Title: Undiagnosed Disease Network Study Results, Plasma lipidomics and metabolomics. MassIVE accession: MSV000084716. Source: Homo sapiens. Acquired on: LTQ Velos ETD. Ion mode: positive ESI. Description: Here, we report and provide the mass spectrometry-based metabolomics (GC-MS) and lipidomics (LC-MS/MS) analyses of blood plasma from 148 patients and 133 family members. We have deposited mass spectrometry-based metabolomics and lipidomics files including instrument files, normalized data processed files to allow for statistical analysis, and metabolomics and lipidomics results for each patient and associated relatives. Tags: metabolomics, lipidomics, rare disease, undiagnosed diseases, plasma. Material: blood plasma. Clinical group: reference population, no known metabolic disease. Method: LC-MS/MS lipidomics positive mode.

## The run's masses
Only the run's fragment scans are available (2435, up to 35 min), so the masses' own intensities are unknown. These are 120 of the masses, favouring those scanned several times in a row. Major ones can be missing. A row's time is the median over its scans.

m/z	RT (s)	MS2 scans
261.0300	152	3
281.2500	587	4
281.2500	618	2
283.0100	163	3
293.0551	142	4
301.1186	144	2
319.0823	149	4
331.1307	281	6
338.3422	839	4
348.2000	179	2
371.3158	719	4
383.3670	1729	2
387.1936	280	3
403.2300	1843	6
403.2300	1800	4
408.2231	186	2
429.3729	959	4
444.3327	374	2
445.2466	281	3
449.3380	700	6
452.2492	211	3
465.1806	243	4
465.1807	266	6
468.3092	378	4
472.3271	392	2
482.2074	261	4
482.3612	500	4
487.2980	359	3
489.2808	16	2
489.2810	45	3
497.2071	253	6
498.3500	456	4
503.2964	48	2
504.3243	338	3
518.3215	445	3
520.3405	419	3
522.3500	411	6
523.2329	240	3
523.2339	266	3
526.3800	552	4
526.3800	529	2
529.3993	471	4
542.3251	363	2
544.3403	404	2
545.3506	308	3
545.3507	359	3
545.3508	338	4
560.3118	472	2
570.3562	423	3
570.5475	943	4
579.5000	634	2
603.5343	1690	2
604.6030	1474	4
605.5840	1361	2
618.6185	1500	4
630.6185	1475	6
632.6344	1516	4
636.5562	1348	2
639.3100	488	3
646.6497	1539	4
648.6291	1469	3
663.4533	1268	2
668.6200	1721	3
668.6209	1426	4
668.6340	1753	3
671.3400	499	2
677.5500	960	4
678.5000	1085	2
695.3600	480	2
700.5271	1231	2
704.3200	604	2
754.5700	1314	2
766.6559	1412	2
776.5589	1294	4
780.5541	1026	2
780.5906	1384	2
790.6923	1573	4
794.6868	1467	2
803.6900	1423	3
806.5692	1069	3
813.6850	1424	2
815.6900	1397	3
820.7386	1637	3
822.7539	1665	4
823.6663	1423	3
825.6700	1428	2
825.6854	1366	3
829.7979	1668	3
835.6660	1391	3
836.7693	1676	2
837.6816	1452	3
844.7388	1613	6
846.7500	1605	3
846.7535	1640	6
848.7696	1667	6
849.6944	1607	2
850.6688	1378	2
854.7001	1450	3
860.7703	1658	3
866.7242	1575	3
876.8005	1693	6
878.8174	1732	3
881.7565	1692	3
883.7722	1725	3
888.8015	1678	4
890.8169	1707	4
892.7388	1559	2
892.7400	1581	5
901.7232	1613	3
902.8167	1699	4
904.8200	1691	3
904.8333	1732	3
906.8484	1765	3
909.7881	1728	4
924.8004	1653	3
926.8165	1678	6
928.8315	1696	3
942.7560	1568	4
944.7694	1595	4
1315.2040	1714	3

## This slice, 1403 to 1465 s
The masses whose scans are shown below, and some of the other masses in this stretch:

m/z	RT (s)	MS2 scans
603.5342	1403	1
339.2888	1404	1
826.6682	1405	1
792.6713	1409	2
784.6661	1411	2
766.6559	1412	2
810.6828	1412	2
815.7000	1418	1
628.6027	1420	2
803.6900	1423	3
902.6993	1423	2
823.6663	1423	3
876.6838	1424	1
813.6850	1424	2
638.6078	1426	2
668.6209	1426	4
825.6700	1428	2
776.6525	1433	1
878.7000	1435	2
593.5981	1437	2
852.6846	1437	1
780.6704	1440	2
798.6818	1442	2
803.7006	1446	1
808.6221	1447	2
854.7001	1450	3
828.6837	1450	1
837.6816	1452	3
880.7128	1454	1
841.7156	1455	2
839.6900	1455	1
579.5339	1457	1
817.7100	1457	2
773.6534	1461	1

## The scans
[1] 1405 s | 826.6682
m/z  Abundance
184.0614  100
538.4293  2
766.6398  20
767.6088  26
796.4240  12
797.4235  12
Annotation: A weak lead: PC 40:1, C48H94NO8P, [M+H-H2O]+. (p = 0.55).
Peak assignments:
184.0614 C8H10NO4+

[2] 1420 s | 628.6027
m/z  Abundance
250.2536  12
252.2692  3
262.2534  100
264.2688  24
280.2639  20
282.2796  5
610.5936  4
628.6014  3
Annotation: Ion formula C42H78NO2+; adduct and structure open. (p = 1.00).
Peak assignments:
250.2536 C17H32N+
262.2534 C18H32N+
264.2688 C18H34N+
280.2639 C18H34NO+
282.2796 C18H36NO+
628.6014 C42H78NO2+ (precursor)

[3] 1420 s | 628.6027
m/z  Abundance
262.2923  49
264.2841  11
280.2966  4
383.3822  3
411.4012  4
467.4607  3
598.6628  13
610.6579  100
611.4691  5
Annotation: Ion formula C42H78NO2+; adduct and structure open. A better scan would help confirm this. Some main peaks are unassigned, so the spectrum may be mixed.

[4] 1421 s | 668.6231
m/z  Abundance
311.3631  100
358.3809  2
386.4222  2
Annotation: Tentative composition C41H82NO5+. A better scan would help confirm this.

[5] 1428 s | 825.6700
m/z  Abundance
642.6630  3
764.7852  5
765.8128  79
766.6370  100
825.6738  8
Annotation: Tentative composition C46H93N2NaO6P+. The selected precursor is its M+2 isotope peak.

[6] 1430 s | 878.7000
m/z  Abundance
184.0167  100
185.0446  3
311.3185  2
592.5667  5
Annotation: Tentative composition C52H97NO7P+. (p = 0.52).
Peak assignments:
184.0167 C7H7NO3P+
592.5667 C38H74NO3+

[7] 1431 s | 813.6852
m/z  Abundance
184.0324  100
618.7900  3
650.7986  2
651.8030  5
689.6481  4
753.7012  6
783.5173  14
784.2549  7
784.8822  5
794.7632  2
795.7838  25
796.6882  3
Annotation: C47H94N2O6P+; most likely C47H93N2O6P as [M+H]+. No structure assigned. A better scan would help confirm this. (p = 0.78)

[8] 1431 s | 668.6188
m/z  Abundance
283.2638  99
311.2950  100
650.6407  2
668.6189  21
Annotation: Tentative composition C41H82NO5+.
Peak assignments:
283.2638 C18H35O2+
311.2950 C20H39O2+
668.6189 C41H82NO5+ (precursor)

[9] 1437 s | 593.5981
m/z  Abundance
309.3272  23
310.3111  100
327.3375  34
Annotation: Likely CCCCCCCCCCCCCCCCCC(=O)NCCNC(=O)CCCCCCCCCCCCCCCCC or a close isomer (C38H76N2O2, [M+H]+). (p = 0.75).
Peak assignments:
309.3272 C20H41N2+
310.3111 C20H40NO+
327.3375 C20H43N2O+

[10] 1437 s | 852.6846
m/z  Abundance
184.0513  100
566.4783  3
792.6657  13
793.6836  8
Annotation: Likely the lipid PC O-42:4 (C50H94NO7P, [M+H]+). A better scan would help confirm this. (p = 0.71).
Peak assignments:
792.6657 C48H91NO5P+
793.6836 C49H94O5P+

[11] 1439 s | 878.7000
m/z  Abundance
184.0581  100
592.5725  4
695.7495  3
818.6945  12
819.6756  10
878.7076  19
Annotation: Tentative composition C52H97NO7P+. A better scan would help confirm this.

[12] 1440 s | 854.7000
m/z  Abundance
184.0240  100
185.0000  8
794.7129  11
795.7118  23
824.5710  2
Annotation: Tentative composition C50H97NO7P+. A better scan would help confirm this.

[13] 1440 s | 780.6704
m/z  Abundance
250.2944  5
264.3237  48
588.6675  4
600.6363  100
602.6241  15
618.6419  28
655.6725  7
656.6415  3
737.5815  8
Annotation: Ion formula C47H90NO7+; adduct and structure open. A better scan would help confirm this.

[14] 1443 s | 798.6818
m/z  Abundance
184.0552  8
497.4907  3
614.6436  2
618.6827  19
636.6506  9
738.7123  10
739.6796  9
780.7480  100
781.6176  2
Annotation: Ion formula C47H92NO8+; adduct and structure open. A better scan would help confirm this.

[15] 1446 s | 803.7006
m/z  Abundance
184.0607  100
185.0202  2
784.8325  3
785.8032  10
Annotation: Tentative composition C46H96N2O6P+. A better scan would help confirm this.

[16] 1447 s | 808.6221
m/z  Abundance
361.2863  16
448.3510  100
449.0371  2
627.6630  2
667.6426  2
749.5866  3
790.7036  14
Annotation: Ion formula C47H87NO7P+; adduct and structure open. A better scan would help confirm this.

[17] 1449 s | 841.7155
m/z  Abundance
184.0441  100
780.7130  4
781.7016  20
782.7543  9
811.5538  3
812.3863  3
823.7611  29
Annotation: Likely the lipid SM 44:2;O2 (C49H97N2O6P, [M+H]+). A better scan would help confirm this. (p = 0.76)

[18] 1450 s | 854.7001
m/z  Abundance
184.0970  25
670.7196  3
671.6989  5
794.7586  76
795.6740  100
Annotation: Tentative composition C50H97NO7P+. A better scan would help confirm this. Some main peaks are unassigned, so the spectrum may be mixed.

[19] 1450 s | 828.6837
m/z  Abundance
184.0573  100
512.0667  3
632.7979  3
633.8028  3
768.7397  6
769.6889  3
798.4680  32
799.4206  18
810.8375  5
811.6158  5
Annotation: Ion formula C48H95NO7P+; adduct and structure open. A better scan would help confirm this.

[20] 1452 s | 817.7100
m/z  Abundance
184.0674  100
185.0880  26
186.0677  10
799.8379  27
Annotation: Tentative composition C47H98N2O6P+. A better scan would help confirm this.

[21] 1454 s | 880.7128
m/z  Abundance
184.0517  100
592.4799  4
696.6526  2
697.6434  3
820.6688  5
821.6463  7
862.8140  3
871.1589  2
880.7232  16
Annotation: Tentative composition C52H99NO7P+. A better scan would help confirm this. (p = 0.73).
Peak assignments:
821.6463 C49H90O7P+
880.7232 C52H99NO7P+ (precursor)

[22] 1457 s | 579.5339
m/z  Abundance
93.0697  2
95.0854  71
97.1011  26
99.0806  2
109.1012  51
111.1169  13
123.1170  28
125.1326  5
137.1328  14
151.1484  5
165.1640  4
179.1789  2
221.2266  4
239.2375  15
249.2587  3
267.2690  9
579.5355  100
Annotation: Tentative composition C37H71O4+.
Peak assignments:
95.0854 C7H11+
97.1011 C7H13+
109.1012 C8H13+
111.1169 C8H15+
123.1170 C9H15+
125.1326 C9H17+
137.1328 C10H17+
151.1484 C11H19+
165.1640 C12H21+
221.2266 C16H29+
239.2375 C16H31O+
267.2690 C18H35O+
579.5355 C37H71O4+ (precursor)

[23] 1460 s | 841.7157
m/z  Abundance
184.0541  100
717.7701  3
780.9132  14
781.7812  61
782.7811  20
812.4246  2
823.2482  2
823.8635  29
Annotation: Tentative composition C49H98N2O6P+. A better scan would help confirm this. Some main peaks are unassigned, so the spectrum may be mixed.

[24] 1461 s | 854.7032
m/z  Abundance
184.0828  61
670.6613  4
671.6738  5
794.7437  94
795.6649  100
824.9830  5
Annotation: Tentative composition C50H97NO7P+. A better scan would help confirm this.

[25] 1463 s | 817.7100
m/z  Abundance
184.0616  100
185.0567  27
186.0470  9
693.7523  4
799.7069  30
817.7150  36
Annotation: Tentative composition C47H98N2O6P+. A better scan would help confirm this.

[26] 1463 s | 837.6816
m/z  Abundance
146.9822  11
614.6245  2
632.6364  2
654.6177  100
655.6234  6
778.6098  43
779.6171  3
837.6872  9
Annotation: Likely the lipid SM 42:1;O2 (C47H95N2O6P, [M+Na]+). (p = 0.83).
Peak assignments:
146.9822 C2H5NaO4P+
778.6098 C44H86NNaO6P+
837.6872 C47H95N2NaO6P+ (precursor)

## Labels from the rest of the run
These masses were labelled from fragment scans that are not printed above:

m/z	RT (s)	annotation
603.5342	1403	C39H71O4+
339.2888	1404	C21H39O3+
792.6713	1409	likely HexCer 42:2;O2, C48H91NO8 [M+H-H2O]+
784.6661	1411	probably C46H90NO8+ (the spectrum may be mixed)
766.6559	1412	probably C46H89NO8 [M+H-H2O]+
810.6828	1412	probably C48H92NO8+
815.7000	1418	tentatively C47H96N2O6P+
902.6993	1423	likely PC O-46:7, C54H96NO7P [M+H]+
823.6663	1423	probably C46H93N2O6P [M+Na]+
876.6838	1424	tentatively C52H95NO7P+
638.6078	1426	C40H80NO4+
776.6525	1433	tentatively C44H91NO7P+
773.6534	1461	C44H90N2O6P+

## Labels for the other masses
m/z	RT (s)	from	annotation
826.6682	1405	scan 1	tentatively PC 40:1, C48H94NO8P [M+H-H2O]+
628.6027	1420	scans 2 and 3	C42H78NO2+
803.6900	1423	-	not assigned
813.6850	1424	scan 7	probably C47H93N2O6P [M+H]+
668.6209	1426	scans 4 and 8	tentatively C41H82NO5+
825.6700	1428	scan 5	perhaps an isotope peak of C46H93N2NaO6P+
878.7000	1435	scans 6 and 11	tentatively C52H97NO7P+
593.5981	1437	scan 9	likely CCCCCCCCCCCCCCCCCC(=O)NCCNC(=O)CCCCCCCCCCCCCCCCC or an isomer, C38H76N2O2 [M+H]+, usually a lab contaminant
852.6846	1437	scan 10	likely PC O-42:4, C50H94NO7P [M+H]+
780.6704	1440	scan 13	probably C47H90NO7+
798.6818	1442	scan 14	probably C47H92NO8+
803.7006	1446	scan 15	tentatively C46H96N2O6P+
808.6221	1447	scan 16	probably C47H87NO7P+
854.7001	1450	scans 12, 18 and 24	tentatively C50H97NO7P+
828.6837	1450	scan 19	probably C48H95NO7P+
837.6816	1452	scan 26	likely SM 42:1;O2, C47H95N2O6P [M+Na]+
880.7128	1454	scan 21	tentatively C52H99NO7P+
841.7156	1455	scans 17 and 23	likely SM 44:2;O2, C49H97N2O6P [M+H]+
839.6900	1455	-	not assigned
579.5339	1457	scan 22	tentatively C37H71O4+
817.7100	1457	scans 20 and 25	tentatively C47H98N2O6P+